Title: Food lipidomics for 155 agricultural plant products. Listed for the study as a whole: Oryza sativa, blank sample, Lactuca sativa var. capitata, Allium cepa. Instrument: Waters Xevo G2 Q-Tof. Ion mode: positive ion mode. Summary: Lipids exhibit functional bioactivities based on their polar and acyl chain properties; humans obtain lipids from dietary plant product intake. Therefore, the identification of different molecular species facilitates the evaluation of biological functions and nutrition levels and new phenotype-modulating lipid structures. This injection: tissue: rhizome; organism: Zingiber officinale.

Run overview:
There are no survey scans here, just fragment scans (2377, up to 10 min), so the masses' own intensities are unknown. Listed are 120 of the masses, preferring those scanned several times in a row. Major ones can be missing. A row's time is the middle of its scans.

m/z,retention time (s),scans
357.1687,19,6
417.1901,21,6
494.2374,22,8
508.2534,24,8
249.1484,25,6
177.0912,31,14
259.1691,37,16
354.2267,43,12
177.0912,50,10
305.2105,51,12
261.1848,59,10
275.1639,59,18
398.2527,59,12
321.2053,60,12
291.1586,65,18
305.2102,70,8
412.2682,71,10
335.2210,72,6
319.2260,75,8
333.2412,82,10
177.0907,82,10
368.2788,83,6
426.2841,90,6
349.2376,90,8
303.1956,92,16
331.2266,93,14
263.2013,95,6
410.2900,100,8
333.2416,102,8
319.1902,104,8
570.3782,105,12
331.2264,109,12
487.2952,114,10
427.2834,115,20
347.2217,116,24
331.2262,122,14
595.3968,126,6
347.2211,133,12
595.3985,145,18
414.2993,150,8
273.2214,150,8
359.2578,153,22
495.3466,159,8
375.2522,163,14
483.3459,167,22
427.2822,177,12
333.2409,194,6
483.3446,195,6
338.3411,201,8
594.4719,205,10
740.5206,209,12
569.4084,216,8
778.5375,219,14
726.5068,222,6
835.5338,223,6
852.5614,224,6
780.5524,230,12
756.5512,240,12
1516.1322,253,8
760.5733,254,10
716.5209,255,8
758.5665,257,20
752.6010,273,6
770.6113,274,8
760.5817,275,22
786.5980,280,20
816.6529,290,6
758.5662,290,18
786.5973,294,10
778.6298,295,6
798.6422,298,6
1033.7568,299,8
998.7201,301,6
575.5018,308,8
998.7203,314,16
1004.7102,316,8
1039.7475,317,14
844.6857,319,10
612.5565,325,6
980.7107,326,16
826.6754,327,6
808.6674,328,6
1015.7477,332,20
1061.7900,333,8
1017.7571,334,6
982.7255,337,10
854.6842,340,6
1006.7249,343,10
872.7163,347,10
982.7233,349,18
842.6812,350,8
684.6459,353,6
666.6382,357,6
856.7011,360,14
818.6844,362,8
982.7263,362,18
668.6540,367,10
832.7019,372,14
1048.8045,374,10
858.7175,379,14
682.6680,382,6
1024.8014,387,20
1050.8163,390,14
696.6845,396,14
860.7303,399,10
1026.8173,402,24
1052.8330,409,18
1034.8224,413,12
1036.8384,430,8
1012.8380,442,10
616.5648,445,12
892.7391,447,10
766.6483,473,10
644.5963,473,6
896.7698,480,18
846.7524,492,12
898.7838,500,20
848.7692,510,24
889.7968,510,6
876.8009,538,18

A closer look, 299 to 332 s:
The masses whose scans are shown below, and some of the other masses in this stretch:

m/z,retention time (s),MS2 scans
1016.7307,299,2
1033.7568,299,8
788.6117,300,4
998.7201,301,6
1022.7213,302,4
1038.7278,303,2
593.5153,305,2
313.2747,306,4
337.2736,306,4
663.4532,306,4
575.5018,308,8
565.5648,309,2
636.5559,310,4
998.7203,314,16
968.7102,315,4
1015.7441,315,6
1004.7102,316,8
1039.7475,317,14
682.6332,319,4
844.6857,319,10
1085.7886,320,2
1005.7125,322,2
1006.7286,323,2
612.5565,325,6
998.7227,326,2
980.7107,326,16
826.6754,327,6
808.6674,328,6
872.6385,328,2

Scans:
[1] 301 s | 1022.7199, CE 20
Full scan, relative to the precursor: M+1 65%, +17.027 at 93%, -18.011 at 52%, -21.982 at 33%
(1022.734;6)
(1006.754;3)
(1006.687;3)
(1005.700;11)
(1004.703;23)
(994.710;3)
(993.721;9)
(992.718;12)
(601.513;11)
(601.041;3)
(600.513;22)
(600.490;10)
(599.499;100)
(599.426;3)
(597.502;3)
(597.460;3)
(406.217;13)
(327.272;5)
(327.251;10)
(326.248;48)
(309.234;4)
Precursor loses NH3 to 1005.700, CH2O to 992.718.

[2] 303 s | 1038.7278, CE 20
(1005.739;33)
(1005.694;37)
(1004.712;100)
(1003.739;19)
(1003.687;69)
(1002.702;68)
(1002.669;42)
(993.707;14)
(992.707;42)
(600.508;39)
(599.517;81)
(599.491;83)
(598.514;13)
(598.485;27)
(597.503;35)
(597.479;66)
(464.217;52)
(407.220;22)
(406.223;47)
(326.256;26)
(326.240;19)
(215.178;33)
Precursor loses H2O + NH3 to 1003.687, 2 H2O to 1002.702, CH3NO to 993.707.

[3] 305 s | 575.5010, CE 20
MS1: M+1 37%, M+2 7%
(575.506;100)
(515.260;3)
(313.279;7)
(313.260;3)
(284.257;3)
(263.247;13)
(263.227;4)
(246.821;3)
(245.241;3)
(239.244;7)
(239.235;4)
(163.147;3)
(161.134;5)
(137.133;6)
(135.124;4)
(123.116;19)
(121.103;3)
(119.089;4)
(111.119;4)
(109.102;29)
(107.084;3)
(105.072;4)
Low-mass fragments fit 137.133 C10H17+, 109.102 C8H13+.

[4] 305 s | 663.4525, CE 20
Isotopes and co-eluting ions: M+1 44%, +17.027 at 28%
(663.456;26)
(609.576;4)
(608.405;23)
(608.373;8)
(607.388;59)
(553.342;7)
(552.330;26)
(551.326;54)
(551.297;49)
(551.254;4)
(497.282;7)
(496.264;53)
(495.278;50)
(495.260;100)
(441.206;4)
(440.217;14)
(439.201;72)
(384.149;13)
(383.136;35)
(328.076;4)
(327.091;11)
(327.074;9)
Likely Tris(2,4-di-tert-butylphenyl)phosphate, CC(C)(C)c1ccc(OP(=O)(Oc2ccc(C(C)(C)C)cc2C(C)(C)C)Oc2ccc(C(C)(C)C)cc2C(C)(C)C)c(C(C)(C)C)c1 (C42H63O4P, [M+H]+). Some main peaks are unassigned, so the spectrum may be mixed.

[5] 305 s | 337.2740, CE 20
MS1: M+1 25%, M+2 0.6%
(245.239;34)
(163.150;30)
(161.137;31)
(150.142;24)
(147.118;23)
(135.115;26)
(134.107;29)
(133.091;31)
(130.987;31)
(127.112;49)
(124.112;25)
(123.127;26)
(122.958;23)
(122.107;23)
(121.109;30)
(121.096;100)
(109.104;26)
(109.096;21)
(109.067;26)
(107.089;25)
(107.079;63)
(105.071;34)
Ion formula C21H37O3+; adduct and structure open. Possibly formed in the source. Some main peaks are unassigned, so the spectrum may be mixed.

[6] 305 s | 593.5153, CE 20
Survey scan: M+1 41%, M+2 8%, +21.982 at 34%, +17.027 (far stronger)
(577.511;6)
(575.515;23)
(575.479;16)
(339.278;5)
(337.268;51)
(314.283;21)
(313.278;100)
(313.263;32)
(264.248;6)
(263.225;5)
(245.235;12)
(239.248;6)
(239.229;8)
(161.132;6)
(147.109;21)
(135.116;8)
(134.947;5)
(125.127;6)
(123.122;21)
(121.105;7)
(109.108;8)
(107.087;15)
Tentative composition C37H69O5+. This scan alone may not settle the call. Some main peaks are unassigned, so the spectrum may be mixed.

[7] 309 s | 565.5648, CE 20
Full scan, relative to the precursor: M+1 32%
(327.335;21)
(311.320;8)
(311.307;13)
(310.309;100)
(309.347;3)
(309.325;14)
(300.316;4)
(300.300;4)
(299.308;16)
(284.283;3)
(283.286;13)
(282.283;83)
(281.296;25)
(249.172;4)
[M+H]+ of C36H72N2O2; probably N-[2-(hexadecanoylamino)ethyl]octadecanamide, CCCCCCCCCCCCCCCCCC(=O)NCCNC(=O)CCCCCCCCCCCCCCC or a near isomer. Confidence 0.73. Class: Fatty Acyls.
Fragment ions:
327.335 C20H43N2O+
311.307 C19H39N2O+
310.309 C20H40NO+
309.325 C20H41N2+
299.308 C18H39N2O+
281.296 C18H37N2+

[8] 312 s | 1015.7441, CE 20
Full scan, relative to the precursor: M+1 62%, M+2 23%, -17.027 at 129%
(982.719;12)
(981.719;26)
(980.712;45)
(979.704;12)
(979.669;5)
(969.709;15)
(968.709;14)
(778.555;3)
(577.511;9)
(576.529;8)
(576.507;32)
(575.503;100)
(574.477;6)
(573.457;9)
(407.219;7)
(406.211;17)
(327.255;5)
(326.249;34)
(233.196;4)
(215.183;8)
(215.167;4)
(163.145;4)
Precursor loses H2O + NH3 to 980.712, C2H6O to 969.709.

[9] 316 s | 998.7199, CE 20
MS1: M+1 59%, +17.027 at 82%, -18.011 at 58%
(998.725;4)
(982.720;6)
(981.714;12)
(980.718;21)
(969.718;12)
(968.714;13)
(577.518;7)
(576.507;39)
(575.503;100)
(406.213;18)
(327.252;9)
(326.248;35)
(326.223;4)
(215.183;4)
Precursor loses H2O to 980.718, CH2O to 968.714.

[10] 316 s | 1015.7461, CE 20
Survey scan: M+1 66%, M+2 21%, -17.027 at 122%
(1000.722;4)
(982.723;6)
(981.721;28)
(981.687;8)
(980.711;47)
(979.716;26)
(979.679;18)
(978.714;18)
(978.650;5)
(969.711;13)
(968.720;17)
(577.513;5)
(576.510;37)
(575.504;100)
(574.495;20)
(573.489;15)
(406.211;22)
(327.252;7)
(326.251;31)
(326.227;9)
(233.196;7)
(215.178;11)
Precursor loses H2O + NH3 to 980.711, C2H6O to 969.711.

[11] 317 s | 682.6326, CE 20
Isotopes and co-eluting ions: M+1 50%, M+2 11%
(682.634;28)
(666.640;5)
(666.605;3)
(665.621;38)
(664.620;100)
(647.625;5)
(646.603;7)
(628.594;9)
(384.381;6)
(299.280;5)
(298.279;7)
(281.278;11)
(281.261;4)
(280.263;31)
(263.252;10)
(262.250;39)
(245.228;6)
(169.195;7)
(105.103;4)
Ion formula C42H84NO5+; adduct and structure open. Confidence 1.00. Class: Sphingolipids.
Fragment ions:
682.634 C42H84NO5+ (precursor)
664.620 C42H82NO4+
384.381 C24H50NO2+
280.263 C18H34NO+
262.250 C18H32N+
245.228 C18H29+
169.195 C12H25+

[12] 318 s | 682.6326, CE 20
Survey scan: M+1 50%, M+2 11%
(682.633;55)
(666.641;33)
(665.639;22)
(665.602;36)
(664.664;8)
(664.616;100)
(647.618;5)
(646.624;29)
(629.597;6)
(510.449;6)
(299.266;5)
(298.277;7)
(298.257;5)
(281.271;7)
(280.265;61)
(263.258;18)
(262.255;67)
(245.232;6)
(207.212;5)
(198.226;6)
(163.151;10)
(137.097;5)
Tentative composition C42H84NO5+.

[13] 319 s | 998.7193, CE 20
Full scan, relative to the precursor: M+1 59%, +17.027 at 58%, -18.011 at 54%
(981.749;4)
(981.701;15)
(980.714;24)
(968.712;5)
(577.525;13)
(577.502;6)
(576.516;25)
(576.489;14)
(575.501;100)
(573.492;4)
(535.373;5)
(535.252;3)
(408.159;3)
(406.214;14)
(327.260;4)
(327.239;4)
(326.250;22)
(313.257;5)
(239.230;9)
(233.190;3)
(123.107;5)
Precursor loses NH3 to 981.701, H2O to 980.714.

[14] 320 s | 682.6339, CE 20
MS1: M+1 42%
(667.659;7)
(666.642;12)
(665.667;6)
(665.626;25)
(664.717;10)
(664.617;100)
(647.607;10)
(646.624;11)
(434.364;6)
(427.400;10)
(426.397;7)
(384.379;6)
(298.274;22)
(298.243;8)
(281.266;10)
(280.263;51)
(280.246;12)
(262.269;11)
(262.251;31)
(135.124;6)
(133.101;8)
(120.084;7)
Likely formula C42H83NO5 ([M+H]+, ion C42H84NO5+).

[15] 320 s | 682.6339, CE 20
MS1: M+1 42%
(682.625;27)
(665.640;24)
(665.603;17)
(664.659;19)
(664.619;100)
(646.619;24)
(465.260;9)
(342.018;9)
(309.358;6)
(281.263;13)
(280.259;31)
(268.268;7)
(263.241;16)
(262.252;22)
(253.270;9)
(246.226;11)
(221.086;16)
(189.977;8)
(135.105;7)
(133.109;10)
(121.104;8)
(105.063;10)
A weak lead: Cer 42:1;O4, C42H83NO5, [M+H]+. Confidence 0.58.
Fragment ions:
665.603 C42H81O5+
664.619 C42H82NO4+
646.619 C42H80NO3+
262.252 C18H32N+

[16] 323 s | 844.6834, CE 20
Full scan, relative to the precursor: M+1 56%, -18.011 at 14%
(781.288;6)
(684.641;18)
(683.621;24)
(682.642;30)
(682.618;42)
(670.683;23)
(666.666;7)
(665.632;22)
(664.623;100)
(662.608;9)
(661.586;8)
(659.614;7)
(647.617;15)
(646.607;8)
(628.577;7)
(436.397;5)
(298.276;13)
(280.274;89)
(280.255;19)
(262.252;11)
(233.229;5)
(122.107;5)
Likely the lipid HexCer 42:1;O4 (C48H93NO10, [M+H]+). Confidence 0.71.
Fragment ions:
683.621 C42H83O6+
682.618 C45H80NO3+
670.683 C46H88NO+
664.623 C42H82NO4+
662.608 C42H80NO4+
659.614 C40H83O6+
647.617 C46H79O+
646.607 C42H80NO3+
436.397 C31H50N+
298.276 C18H36NO2+
262.252 C18H32N+

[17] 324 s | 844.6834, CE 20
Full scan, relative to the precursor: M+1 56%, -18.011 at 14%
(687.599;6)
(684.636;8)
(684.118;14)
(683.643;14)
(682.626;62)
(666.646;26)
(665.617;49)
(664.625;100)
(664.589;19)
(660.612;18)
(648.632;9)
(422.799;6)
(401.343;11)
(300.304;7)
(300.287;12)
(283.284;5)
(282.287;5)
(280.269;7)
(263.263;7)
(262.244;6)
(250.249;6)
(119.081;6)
Likely formula C48H93NO10 ([M+H]+, ion C48H94NO10+). Confidence 0.84. Class: Sphingolipids.
Fragment ions:
665.617 C46H81O2+
664.625 C42H82NO4+
664.589 C41H78NO5+
660.612 C39H82NO6+
648.632 C42H82NO3+
401.343 C27H45O2+

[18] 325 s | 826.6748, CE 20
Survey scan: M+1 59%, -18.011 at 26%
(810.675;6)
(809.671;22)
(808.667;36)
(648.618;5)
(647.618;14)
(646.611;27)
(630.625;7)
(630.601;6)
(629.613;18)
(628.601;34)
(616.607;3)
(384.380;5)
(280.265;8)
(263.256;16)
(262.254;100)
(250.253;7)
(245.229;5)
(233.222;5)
A weak lead: HexCer 42:2;O3, C48H91NO9, [M+H]+. Confidence 0.67.
Fragment ions:
808.667 C48H90NO8+
647.618 C46H79O+
646.611 C42H80NO3+
629.613 C39H81O5+
628.601 C42H78NO2+
280.265 C18H34NO+
262.254 C18H32N+
250.253 C17H32N+
245.229 C18H29+

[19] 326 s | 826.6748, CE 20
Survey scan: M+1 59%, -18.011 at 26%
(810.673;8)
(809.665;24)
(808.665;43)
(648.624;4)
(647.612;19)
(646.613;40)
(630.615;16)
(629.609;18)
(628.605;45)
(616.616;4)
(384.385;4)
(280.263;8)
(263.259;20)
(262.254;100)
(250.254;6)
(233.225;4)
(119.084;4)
A weak lead: HexCer 42:2;O3, C48H91NO9, [M+H]+. Confidence 0.67.
Fragment ions:
808.665 C48H90NO8+
648.624 C42H82NO3+
647.612 C46H79O+
646.613 C42H80NO3+
630.615 C42H80NO2+
628.605 C42H78NO2+
280.263 C18H34NO+
262.254 C18H32N+
250.254 C17H32N+
233.225 C17H29+

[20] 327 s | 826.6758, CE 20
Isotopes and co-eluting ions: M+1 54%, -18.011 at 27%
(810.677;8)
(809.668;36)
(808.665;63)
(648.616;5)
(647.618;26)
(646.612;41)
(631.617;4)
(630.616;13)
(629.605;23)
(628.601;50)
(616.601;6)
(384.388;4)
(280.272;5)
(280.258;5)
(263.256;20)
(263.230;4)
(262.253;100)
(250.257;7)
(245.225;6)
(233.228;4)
A weak lead: HexCer 42:2;O3, C48H91NO9, [M+H]+. Confidence 0.67.
Fragment ions:
808.665 C48H90NO8+
647.618 C46H79O+
646.612 C42H80NO3+
630.616 C42H80NO2+
628.601 C42H78NO2+
616.601 C41H78NO2+
262.253 C18H32N+
245.225 C18H29+
233.228 C17H29+

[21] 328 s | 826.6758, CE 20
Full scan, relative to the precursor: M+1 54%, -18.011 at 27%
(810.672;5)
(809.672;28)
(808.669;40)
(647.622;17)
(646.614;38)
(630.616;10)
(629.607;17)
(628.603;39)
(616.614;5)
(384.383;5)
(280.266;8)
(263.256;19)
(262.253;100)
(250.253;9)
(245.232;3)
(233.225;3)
A weak lead: HexCer 42:2;O3, C48H91NO9, [M+H]+. Confidence 0.67.
Fragment ions:
808.669 C48H90NO8+
646.614 C42H80NO3+
630.616 C42H80NO2+
628.603 C42H78NO2+
384.383 C24H50NO2+
280.266 C18H34NO+
262.253 C18H32N+
250.253 C17H32N+

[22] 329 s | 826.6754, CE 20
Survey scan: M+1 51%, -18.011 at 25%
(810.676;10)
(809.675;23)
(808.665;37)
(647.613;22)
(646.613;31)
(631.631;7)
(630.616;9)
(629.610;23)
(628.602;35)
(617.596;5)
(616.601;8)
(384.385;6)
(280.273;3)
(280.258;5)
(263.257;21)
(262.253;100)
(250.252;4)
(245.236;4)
A weak lead: HexCer 42:2;O3, C48H91NO9, [M+H]+. Confidence 0.67.
Fragment ions:
808.665 C48H90NO8+
647.613 C46H79O+
646.613 C42H80NO3+
629.610 C39H81O5+
628.602 C42H78NO2+
617.596 C45H77+
616.601 C41H78NO2+
384.385 C24H50NO2+
262.253 C18H32N+
250.252 C17H32N+

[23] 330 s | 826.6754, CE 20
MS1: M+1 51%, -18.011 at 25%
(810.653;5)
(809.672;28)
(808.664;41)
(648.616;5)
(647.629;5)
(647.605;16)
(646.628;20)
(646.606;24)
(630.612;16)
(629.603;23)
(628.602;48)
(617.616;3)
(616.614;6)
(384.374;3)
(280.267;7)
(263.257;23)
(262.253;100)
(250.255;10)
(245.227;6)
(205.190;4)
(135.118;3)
A weak lead: HexCer 42:2;O3, C48H91NO9, [M+H]+. Confidence 0.65.
Fragment ions:
810.653 C47H88NO9+
808.664 C48H90NO8+
646.628 C46H80N+
628.602 C42H78NO2+
262.253 C18H32N+
250.255 C17H32N+
245.227 C18H29+

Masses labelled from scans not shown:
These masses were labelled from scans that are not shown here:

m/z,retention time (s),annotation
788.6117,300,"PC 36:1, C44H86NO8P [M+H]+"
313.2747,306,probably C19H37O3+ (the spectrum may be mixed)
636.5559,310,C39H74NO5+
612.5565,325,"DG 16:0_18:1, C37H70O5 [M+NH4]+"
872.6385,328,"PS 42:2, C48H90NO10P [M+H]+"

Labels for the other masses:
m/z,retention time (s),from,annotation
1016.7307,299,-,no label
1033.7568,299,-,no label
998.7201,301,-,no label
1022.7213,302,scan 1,no label
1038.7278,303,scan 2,no label
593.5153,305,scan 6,tentatively C37H69O5+ (the spectrum may be mixed)
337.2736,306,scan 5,probably C21H37O3+ (the spectrum may be mixed)
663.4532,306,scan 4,"likely Tris(2,4-di-tert-butylphenyl)phosphate, C42H63O4P [M+H]+ (the spectrum may be mixed), usually a lab contaminant"
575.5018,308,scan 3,no label
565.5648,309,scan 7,"likely N-[2-(hexadecanoylamino)ethyl]octadecanamide or an isomer, C36H72N2O2 [M+H]+, usually a lab contaminant"
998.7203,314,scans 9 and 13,no label
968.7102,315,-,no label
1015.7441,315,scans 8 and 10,no label
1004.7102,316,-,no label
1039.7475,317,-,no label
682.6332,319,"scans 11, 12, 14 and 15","tentatively Cer 42:1;O4, C42H83NO5 [M+H]+"
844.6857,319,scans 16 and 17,"likely HexCer 42:1;O4, C48H93NO10 [M+H]+"
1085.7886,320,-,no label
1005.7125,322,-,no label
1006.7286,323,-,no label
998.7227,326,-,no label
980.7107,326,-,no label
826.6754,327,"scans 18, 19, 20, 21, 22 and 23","tentatively HexCer 42:2;O3, C48H91NO9 [M+H]+"
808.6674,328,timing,probably [M+H-H2O]+ of the molecule that gives 826.6754 (tentatively HexCer 42:2;O3)

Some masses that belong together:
- At 327 s, 2 masses probably come from one molecule, tentatively HexCer 42:2;O3 (C48H91NO9): 826.6754 [M+H]+ and 808.6674 [M+H-H2O]+.